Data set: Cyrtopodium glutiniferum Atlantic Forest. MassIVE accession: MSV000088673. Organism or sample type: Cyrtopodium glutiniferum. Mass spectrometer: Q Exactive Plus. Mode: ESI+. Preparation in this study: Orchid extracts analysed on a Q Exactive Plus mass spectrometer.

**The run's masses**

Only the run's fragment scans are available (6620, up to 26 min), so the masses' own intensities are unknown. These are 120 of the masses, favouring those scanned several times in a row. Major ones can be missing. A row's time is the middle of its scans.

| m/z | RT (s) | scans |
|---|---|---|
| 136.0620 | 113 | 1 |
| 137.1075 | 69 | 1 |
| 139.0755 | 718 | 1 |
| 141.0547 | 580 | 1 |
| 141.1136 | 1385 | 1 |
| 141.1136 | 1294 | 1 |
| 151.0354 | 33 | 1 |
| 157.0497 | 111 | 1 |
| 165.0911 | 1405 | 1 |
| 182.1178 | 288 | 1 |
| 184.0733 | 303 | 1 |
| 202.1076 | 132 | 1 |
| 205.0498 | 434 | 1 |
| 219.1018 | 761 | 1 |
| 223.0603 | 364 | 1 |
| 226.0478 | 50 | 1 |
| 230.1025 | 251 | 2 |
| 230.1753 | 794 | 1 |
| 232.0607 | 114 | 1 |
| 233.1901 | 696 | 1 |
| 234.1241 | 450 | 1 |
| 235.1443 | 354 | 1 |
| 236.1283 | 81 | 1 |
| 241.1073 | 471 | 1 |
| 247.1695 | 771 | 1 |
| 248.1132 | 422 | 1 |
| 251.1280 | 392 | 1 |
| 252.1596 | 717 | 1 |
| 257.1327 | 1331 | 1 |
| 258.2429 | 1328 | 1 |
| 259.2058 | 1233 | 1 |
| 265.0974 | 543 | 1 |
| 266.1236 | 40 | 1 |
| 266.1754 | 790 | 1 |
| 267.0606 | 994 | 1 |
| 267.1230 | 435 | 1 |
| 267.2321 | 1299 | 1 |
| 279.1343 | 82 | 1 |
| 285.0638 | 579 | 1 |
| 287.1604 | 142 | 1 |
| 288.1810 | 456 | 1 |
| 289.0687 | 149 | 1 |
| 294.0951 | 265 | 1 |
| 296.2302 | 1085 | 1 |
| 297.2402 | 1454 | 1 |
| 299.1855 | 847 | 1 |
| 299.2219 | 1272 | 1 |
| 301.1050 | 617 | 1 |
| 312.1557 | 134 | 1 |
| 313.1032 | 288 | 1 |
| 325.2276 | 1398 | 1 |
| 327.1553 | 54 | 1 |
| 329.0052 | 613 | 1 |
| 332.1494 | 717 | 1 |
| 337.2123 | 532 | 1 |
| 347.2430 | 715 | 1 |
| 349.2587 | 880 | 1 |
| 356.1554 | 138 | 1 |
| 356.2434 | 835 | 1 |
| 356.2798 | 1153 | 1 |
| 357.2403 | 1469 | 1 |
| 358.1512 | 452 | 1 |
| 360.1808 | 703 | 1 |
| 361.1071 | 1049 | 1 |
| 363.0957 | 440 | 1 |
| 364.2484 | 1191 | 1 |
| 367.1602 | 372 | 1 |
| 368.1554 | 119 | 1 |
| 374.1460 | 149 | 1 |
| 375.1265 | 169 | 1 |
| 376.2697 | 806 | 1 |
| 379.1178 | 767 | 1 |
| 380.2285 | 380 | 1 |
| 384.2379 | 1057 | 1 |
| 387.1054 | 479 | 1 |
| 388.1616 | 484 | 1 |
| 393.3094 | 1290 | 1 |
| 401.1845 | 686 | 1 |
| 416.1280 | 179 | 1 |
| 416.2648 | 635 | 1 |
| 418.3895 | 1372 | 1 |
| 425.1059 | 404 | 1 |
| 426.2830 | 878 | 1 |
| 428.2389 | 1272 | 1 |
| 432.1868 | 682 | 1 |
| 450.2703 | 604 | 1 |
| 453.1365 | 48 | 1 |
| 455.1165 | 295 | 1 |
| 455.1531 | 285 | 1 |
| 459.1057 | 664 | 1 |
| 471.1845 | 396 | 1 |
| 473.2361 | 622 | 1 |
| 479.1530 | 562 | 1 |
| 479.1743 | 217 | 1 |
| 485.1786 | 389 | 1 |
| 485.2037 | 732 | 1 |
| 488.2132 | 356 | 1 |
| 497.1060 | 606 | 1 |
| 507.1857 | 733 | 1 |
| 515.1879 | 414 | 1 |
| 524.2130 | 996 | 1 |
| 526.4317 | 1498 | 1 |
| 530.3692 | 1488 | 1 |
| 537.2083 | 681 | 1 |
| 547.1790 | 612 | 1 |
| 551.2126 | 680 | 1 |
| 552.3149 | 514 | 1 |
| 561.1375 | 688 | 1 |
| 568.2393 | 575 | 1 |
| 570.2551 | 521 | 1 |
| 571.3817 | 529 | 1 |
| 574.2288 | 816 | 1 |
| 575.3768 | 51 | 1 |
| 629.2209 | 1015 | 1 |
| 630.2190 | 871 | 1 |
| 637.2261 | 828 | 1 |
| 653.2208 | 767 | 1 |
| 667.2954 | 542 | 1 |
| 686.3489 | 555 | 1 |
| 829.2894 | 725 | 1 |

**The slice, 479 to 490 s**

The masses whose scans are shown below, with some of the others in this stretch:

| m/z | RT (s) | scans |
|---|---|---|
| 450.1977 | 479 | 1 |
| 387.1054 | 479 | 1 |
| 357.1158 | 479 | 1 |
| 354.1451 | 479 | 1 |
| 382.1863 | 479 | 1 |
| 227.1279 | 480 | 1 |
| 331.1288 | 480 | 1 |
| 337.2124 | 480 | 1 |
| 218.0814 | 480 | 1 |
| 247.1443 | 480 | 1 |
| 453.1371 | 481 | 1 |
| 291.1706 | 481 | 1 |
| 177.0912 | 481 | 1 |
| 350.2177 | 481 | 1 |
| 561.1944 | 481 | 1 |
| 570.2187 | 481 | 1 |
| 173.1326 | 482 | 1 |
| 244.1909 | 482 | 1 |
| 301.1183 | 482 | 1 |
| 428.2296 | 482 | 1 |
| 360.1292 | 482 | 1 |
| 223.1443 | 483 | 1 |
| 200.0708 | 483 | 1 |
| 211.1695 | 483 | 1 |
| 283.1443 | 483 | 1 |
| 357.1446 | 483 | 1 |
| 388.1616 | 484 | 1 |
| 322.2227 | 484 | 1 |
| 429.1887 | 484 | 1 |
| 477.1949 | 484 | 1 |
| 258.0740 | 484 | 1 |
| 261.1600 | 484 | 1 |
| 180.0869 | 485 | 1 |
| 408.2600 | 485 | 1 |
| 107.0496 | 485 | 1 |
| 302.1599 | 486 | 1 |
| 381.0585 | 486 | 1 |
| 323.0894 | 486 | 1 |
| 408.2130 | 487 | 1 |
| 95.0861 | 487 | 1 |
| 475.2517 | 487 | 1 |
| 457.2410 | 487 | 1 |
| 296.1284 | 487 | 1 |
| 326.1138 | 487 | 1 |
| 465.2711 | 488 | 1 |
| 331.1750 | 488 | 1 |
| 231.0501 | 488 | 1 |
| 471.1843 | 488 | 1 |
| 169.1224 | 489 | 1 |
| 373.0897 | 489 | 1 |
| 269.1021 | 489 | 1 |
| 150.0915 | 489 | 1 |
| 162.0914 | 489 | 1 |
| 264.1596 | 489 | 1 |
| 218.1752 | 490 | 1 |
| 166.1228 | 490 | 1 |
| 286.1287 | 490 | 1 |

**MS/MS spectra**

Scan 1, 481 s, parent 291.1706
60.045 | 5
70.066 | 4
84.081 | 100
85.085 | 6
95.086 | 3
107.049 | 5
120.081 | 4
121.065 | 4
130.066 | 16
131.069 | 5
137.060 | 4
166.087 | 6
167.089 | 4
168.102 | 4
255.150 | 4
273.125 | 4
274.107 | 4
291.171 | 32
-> The ion is C16H23N2O3+.
Peaks:
291.171 precursor
166.087 C9H12NO2+
137.060 C8H9O2+
130.066 C9H8N+
121.065 C8H9O+
107.049 C7H7O+
84.081 C5H10N+
60.045 C2H6NO+

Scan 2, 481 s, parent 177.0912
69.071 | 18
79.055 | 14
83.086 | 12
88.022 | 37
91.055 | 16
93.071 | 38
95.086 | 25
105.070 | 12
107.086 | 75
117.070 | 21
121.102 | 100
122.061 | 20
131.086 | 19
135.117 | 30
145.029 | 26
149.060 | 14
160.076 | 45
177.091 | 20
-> Best ion formula, uncertain: C11H13O2+. This scan alone may not settle the call.
Peaks:
177.091 precursor
149.060 C9H9O2+
131.086 C10H11+
121.102 C9H13+
117.070 C9H9+
107.086 C8H11+
105.070 C8H9+
95.086 C7H11+
93.071 C7H9+
91.055 C7H7+
79.055 C6H7+
69.071 C5H9+

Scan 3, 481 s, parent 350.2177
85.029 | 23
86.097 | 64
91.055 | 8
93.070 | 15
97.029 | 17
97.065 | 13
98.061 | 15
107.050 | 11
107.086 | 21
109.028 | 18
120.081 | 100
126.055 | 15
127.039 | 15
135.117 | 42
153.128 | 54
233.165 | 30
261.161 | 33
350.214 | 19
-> Best ion formula, uncertain: C16H32NO7+.
Structure candidates for C16H28O7 [M+NH4]+, most likely first:
CC(C)=CCC(O)C(C)=CCOC1OC(CO)C(O)C(O)C1O (0.14)
CC1(C)OC2(C)CCC1CC2OC1OC(CO)C(O)C(O)C1O (0.04)
something else (0.82)
Peaks:
153.128 C10H17O+
135.117 C10H15+
127.039 C6H7O3+
126.055 C6H8NO2+
120.081 C8H10N+
109.028 C6H5O2+
107.086 C8H11+
107.050 C7H7O+
98.061 C5H8NO+
97.065 C6H9O+
97.029 C5H5O2+
93.070 C7H9+
91.055 C7H7+
86.097 C5H12N+
85.029 C4H5O2+

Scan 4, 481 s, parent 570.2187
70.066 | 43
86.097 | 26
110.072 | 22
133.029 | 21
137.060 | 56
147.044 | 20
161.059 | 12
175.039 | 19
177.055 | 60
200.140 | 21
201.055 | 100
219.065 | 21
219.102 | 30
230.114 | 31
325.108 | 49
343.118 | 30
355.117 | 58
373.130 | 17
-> The ion is C26H36NO13+.
Peaks:
373.130 C20H21O7+
219.102 C13H15O3+
201.055 C12H9O3+
177.055 C10H9O3+
175.039 C10H7O3+
161.059 C10H9O2+
147.044 C9H7O2+
137.060 C8H9O2+
133.029 C8H5O2+

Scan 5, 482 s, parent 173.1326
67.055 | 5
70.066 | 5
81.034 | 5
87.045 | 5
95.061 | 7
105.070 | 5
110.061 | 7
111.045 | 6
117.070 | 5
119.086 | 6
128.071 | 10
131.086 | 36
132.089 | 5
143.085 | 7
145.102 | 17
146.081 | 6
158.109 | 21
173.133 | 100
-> Neutral losses: C2H4 to 145.102, C3H6 to 131.086, C4H8 to 117.070, C5H8 to 105.070. By mass alone: 145.102 C11H13+, 131.086 C10H11+, 119.086 C9H11+, 117.070 C9H9+, 105.070 C8H9+, 67.055 C5H7+.

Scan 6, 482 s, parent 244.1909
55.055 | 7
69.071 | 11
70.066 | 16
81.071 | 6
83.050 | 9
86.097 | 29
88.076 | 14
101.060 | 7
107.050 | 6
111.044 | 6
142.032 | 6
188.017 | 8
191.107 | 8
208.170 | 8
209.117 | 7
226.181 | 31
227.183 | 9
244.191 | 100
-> The ion is C13H26NO3+.
Peaks:
244.191 precursor
226.181 C13H24NO2+
208.170 C13H22NO+
111.044 C6H7O2+
107.050 C7H7O+
101.060 C5H9O2+
83.050 C5H7O+
81.071 C6H9+
69.071 C5H9+
55.055 C4H7+

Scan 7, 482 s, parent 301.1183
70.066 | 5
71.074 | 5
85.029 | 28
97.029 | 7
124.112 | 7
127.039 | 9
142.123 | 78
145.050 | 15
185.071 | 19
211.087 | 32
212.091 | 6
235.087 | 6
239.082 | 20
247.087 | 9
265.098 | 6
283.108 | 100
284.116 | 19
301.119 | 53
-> The ion is C16H17N2O4+. Likely class: Harmala alkaloids.
Peaks:
301.119 precursor
284.116 C16H16N2O3+•
283.108 C16H15N2O3+
265.098 C16H13N2O2+
247.087 C16H11N2O+
239.082 C14H11N2O2+
235.087 C15H11N2O+
211.087 C13H11N2O+
185.071 C11H9N2O+
145.050 C6H9O4+
127.039 C6H7O3+
97.029 C5H5O2+
85.029 C4H5O2+
70.066 C4H8N+

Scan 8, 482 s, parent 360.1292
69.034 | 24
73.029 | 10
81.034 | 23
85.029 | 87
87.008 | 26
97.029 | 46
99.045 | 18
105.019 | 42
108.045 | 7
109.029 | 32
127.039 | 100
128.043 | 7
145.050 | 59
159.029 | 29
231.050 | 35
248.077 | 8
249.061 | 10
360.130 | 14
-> The ion is C15H22NO9+.
Peaks:
360.130 precursor
249.061 C9H13O8+
248.077 C9H14NO7+
231.050 C9H11O7+
159.029 C6H7O5+
145.050 C6H9O4+
127.039 C6H7O3+
109.029 C6H5O2+
105.019 C3H5O4+
99.045 C5H7O2+
97.029 C5H5O2+
87.008 C3H3O3+
85.029 C4H5O2+
81.034 C5H5O+
73.029 C3H5O2+
69.034 C4H5O+

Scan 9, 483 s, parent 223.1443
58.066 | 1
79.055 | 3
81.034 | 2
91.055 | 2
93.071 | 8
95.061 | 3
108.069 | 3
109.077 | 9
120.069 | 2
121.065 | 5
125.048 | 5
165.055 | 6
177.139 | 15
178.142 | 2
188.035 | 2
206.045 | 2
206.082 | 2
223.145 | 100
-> The ion is C12H19N2O2+.
Peaks:
223.145 precursor
177.139 C11H17N2+
125.048 C6H7NO2+•
121.065 C8H9O+
120.069 C7H8N2+•
109.077 C6H9N2+
108.069 C6H8N2+•
95.061 C5H7N2+
93.071 C7H9+
91.055 C7H7+
81.034 C5H5O+
79.055 C6H7+
58.066 C3H8N+

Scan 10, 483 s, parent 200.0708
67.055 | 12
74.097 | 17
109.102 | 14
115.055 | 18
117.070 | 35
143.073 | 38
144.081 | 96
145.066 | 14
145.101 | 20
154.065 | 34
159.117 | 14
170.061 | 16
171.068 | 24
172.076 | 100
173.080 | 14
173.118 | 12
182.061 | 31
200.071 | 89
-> The ion is C12H10NO2+.
Peaks:
200.071 precursor
182.061 C12H8NO+
172.076 C11H10NO+
171.068 C11H9NO+•
170.061 C11H8NO+
154.065 C11H8N+
145.066 C10H9O+
144.081 C10H10N+
143.073 C10H9N+•
117.070 C9H9+
115.055 C9H7+

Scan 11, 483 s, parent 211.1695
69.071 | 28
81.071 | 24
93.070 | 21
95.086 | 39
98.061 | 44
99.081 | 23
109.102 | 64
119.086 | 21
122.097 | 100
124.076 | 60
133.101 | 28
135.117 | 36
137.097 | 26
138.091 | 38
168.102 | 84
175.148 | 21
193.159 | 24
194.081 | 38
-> The ion is C13H23O2+.
Peaks:
193.159 C13H21O+
175.148 C13H19+
137.097 C9H13O+
135.117 C10H15+
133.101 C10H13+
109.102 C8H13+
99.081 C6H11O+
95.086 C7H11+
93.070 C7H9+
81.071 C6H9+
69.071 C5H9+

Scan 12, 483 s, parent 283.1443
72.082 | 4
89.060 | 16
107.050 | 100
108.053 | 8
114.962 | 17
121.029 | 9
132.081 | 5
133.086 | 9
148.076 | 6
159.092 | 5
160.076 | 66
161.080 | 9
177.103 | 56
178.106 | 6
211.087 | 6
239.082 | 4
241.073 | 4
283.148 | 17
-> Ion C17H19N2O2+, likely [M+H]+ of C17H18N2O2; structure open.
Structure candidates for C17H18N2O2 [M+H]+, most likely first:
Oc1ccc(CNCCc2c[nH]c3ccc(O)cc23)cc1 (in silico) (0.14)
something else (0.86)
Peaks:
283.148 precursor
239.082 C14H11N2O2+
211.087 C13H11N2O+
177.103 C10H13N2O+
160.076 C10H10NO+
159.092 C10H11N2+
148.076 C9H10NO+
132.081 C9H10N+
121.029 C7H5O2+
107.050 C7H7O+
72.082 C4H10N+

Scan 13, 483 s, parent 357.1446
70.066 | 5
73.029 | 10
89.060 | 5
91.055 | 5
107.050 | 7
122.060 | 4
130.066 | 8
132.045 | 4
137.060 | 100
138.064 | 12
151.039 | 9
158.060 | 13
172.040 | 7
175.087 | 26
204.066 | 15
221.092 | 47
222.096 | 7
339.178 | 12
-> Ion C19H21N2O5+, likely [M+H]+ of C19H20N2O5; structure open.
Peaks:
221.092 C11H13N2O3+
204.066 C11H10NO3+
175.087 C10H11N2O+
172.040 C10H6NO2+
158.060 C10H8NO+
151.039 C8H7O3+
137.060 C8H9O2+
132.045 C8H6NO+
130.066 C9H8N+
122.060 C7H8NO+
107.050 C7H7O+
91.055 C7H7+
73.029 C3H5O2+
70.066 C4H8N+

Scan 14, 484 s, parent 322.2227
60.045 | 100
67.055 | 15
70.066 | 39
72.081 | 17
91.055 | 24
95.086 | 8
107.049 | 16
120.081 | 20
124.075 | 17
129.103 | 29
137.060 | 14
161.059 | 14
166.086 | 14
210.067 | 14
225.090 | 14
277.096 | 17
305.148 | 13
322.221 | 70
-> By mass alone: 129.103 C6H13N2O+, 120.081 C8H10N+, 107.049 C7H7O+, 95.086 C7H11+, 91.055 C7H7+, 72.081 C4H10N+, 70.066 C4H8N+, 67.055 C5H7+.

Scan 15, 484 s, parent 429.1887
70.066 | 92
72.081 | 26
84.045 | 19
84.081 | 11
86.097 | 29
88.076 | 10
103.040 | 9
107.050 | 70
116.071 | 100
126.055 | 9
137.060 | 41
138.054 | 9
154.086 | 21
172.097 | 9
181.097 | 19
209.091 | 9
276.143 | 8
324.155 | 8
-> By mass alone: 126.055 C6H8NO2+, 116.071 C5H10NO2+, 107.050 C7H7O+, 103.040 C4H7O3+, 88.076 C4H10NO+, 86.097 C5H12N+, 84.081 C5H10N+, 84.045 C4H6NO+, 72.081 C4H10N+.

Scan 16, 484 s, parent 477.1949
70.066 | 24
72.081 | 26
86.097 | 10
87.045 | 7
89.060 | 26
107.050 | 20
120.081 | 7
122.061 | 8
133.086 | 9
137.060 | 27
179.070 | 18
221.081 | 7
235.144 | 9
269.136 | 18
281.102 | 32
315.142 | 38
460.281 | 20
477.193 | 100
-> Neutral losses: C6H10O5 to 315.142. By mass alone: 133.086 C6H13O3+, 122.061 C7H8NO+, 120.081 C8H10N+, 107.050 C7H7O+, 89.060 C4H9O2+, 87.045 C4H7O2+, 86.097 C5H12N+, 72.081 C4H10N+, 70.066 C4H8N+.

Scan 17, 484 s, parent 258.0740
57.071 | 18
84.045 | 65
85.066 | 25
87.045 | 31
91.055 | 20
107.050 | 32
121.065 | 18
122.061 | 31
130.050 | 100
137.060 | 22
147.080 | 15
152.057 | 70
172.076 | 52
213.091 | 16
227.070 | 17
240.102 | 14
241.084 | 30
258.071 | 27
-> By mass alone: 172.076 C11H10NO+, 130.050 C5H8NO3+, 122.061 C7H8NO+, 121.065 C8H9O+, 107.050 C7H7O+, 91.055 C7H7+, 87.045 C4H7O2+, 85.066 C5H9O+, 84.045 C4H6NO+.

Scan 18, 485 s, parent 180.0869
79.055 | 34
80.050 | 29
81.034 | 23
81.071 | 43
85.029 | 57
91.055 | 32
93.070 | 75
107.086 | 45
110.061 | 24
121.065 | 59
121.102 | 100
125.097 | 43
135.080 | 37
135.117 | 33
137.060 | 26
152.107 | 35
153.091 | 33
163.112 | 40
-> Best ion formula, uncertain: C6H14NO5+. This ion alone may not settle the call. Some main peaks are unassigned, so the spectrum may be mixed.

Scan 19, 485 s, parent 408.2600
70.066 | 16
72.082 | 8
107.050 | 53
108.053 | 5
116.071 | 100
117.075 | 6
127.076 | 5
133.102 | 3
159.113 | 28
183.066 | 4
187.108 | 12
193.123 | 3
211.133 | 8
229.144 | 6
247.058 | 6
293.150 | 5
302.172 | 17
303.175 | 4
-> By mass alone: 159.113 C7H15N2O2+, 127.076 C7H11O2+, 116.071 C5H10NO2+, 107.050 C7H7O+, 72.082 C4H10N+, 70.066 C4H8N+. Formula candidates: C19H38NO8+ 0.48.

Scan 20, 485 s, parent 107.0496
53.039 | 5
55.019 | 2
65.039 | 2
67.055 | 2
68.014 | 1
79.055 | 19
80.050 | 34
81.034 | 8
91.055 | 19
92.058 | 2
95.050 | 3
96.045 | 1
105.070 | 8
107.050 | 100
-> The ion is C7H7O+. May be an in-source fragment.

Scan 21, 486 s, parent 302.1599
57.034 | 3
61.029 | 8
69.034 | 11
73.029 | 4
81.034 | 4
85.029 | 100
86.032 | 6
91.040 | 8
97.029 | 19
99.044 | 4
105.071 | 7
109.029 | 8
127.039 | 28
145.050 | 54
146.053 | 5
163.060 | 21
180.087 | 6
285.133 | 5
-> Phenylethyl 2-Glucoside, C14H20O6, [M+NH4]+, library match (level 2). SMILES OCC1OC(OCCc2ccccc2)C(O)C(O)C1O A positional isomer or stereoisomer could give the same spectrum.
Peaks:
180.087 C6H14NO5+
163.060 C6H11O5+
145.050 C6H9O4+
127.039 C6H7O3+
109.029 C6H5O2+
105.071 C8H9+
99.044 C5H7O2+
97.029 C5H5O2+
91.040 C3H7O3+
85.029 C4H5O2+
81.034 C5H5O+
73.029 C3H5O2+
69.034 C4H5O+
61.029 C2H5O2+
57.034 C3H5O+

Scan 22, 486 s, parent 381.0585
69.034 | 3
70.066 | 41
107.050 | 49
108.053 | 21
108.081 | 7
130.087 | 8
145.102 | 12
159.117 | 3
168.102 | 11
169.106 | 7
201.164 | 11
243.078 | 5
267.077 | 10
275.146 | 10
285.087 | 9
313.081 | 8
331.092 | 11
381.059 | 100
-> By mass alone: 159.117 C12H15+, 145.102 C11H13+, 130.087 C6H12NO2+, 108.081 C7H10N+, 107.050 C7H7O+, 70.066 C4H8N+, 69.034 C4H5O+.

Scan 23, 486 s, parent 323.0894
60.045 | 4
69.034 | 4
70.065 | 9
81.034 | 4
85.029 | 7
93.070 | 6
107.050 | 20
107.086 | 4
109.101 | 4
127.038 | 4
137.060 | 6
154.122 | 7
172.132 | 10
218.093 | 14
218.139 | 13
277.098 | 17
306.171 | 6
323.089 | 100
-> Appears at about the same time as scan 21, and the two masses fit one molecule, C14H20O6, as [M+NH4]+ there and [M+K]+ here. Going by this scan only: By mass alone: 109.101 C8H13+, 107.086 C8H11+, 107.050 C7H7O+, 93.070 C7H9+, 85.029 C4H5O2+, 81.034 C5H5O+, 70.065 C4H8N+, 69.034 C4H5O+, 60.045 C2H6NO+.

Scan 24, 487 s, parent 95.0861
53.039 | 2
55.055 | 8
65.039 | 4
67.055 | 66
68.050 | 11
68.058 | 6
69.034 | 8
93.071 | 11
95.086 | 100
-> The ion is C7H11+.
Peaks:
95.086 precursor
67.055 C5H7+
65.039 C5H5+
55.055 C4H7+

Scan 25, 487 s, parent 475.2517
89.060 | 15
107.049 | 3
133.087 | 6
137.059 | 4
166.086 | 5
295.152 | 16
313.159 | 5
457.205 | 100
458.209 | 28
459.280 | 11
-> Best ion formula, uncertain: C21H40NaO10+. This spectrum alone may not be enough to confirm it.

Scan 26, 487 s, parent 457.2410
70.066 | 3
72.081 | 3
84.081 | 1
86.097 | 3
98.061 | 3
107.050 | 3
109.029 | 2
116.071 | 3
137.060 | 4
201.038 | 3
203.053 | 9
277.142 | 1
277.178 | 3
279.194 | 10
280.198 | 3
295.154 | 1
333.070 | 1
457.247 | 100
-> Neutral losses: C6H12O6 to 277.178. By mass alone: 116.071 C5H10NO2+, 109.029 C6H5O2+, 107.050 C7H7O+, 98.061 C5H8NO+, 86.097 C5H12N+, 84.081 C5H10N+, 72.081 C4H10N+, 70.066 C4H8N+.

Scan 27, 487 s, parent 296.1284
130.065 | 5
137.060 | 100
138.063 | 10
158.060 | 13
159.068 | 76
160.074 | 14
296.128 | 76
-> Ion C18H18NO3+, likely [M+H]+ of C18H17NO3; structure open.
Peaks:
296.128 precursor
159.068 C10H9NO+•
158.060 C10H8NO+
137.060 C8H9O2+
130.065 C9H8N+

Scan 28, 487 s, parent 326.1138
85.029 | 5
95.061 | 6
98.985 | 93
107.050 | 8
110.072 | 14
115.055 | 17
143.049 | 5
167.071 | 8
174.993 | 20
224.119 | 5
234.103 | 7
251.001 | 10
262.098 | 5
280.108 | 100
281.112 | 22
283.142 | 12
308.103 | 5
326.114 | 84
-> Neutral losses: CH2O2 to 280.108. By mass alone: 115.055 C9H7+, 110.072 C5H8N3+, 107.050 C7H7O+, 95.061 C5H7N2+, 85.029 C4H5O2+.

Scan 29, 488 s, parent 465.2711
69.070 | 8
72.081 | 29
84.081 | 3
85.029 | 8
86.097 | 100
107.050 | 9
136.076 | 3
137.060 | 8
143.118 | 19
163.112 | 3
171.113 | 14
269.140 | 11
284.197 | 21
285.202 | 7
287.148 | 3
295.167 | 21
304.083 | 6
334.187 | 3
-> Ion C23H37N4O6+, likely [M+H]+ of C23H36N4O6; structure open. Likely class: Polypeptides.
Peaks:
295.167 C15H23N2O4+
284.197 C14H26N3O3+
269.140 C14H21O5+
171.113 C8H15N2O2+
143.118 C7H15N2O+
137.060 C8H9O2+
107.050 C7H7O+
86.097 C5H12N+
85.029 C4H5O2+
72.081 C4H10N+
69.070 C5H9+

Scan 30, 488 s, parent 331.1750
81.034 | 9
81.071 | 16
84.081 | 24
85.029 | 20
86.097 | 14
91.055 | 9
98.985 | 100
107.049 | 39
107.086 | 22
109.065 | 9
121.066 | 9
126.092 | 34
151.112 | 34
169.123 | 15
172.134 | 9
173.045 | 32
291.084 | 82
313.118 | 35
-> Neutral losses: C6H10O5 to 169.123, C6H12O6 to 151.112. By mass alone: 172.134 C9H18NO2+, 169.123 C10H17O2+, 151.112 C10H15O+, 126.092 C7H12NO+, 121.066 C8H9O+, 109.065 C7H9O+, 107.086 C8H11+, 107.049 C7H7O+, 91.055 C7H7+, 86.097 C5H12N+, 85.029 C4H5O2+, 84.081 C5H10N+, 81.071 C6H9+, 81.034 C5H5O+.

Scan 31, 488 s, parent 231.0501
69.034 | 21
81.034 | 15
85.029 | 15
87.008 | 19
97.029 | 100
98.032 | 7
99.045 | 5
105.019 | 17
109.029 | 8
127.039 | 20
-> The ion is C9H11O7+.
Peaks:
127.039 C6H7O3+
109.029 C6H5O2+
105.019 C3H5O4+
99.045 C5H7O2+
97.029 C5H5O2+
87.008 C3H3O3+
85.029 C4H5O2+
81.034 C5H5O+
69.034 C4H5O+

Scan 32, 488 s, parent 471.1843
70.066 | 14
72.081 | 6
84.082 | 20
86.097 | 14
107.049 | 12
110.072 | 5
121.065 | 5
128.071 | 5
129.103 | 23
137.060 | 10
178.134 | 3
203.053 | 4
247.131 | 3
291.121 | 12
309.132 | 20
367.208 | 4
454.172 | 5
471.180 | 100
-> Neutral losses: C6H10O5 to 309.132, C6H12O6 to 291.121. By mass alone: 129.103 C6H13N2O+, 128.071 C6H10NO2+, 121.065 C8H9O+, 110.072 C5H8N3+, 107.049 C7H7O+, 86.097 C5H12N+, 84.082 C5H10N+, 72.081 C4H10N+, 70.066 C4H8N+.

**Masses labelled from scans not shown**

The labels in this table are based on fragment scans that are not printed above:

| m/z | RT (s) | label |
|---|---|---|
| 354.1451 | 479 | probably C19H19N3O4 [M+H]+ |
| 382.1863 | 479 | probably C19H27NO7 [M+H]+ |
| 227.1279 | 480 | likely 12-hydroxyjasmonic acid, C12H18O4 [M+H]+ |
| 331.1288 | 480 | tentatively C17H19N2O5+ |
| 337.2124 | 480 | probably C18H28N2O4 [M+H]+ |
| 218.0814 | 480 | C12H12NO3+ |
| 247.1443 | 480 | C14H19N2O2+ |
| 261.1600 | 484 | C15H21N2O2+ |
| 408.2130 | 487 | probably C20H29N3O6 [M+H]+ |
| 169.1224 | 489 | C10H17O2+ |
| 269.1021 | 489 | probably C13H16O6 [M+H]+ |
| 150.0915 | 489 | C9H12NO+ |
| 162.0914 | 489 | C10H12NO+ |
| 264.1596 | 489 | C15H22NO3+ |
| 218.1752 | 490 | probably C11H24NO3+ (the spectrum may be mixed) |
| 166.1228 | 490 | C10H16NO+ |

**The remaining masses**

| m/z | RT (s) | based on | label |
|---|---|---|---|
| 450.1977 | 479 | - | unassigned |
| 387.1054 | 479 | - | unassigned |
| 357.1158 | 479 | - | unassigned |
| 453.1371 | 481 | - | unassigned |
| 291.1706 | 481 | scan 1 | C16H23N2O3+ |
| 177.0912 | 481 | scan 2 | tentatively C11H13O2+ |
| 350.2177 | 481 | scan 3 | tentatively C16H32NO7+ |
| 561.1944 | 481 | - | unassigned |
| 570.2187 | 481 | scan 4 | C26H36NO13+ |
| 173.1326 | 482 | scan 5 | unassigned |
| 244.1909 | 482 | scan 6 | C13H26NO3+ |
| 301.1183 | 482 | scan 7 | C16H17N2O4+ |
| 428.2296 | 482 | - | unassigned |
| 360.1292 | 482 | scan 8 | C15H22NO9+ |
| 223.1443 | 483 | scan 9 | C12H19N2O2+ |
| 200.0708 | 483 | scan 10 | C12H10NO2+ |
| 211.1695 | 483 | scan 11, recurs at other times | C13H23O2+ (perhaps background, or a peak's tail) |
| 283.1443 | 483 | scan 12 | probably C17H18N2O2 [M+H]+ |
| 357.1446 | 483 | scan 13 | probably C19H20N2O5 [M+H]+ |
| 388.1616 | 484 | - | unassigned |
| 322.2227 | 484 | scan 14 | unassigned |
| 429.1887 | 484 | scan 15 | unassigned |
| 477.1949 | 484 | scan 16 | unassigned |
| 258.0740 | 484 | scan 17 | unassigned |
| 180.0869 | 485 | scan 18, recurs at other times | tentatively C6H14NO5+ (the spectrum may be mixed) (perhaps background, or a peak's tail) |
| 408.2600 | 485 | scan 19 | unassigned |
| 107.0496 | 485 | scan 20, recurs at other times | probably C7H7O+ (perhaps background, or a peak's tail) |
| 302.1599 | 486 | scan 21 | putatively Phenylethyl 2-Glucoside or an isomer, C14H20O6 [M+NH4]+ |
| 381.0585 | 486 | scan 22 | unassigned |
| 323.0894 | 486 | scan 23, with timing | probably [M+K]+ of the molecule that gives 302.1599 (putatively Phenylethyl 2-Glucoside or an isomer) |
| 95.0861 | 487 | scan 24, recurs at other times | C7H11+ (perhaps background, or a peak's tail) |
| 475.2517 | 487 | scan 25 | tentatively C21H40NaO10+ |
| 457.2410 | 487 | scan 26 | unassigned |
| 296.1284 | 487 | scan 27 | probably C18H17NO3 [M+H]+ |
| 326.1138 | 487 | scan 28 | unassigned |
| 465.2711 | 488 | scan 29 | probably C23H36N4O6 [M+H]+ |
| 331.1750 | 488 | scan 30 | unassigned |
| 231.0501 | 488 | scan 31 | C9H11O7+ |
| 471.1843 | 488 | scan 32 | unassigned |
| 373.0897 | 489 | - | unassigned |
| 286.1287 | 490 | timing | probably [M+NH4]+ of the molecule that gives 269.1021 (C13H16O6) |

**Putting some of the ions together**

- At 486 s, 2 masses probably come from one molecule, putatively Phenylethyl 2-Glucoside or an isomer (C14H20O6): 302.1599 [M+NH4]+ and 323.0894 [M+K]+.
- At 489 s, 2 masses probably come from one molecule, C13H16O6: 269.1021 [M+H]+ and 286.1287 [M+NH4]+.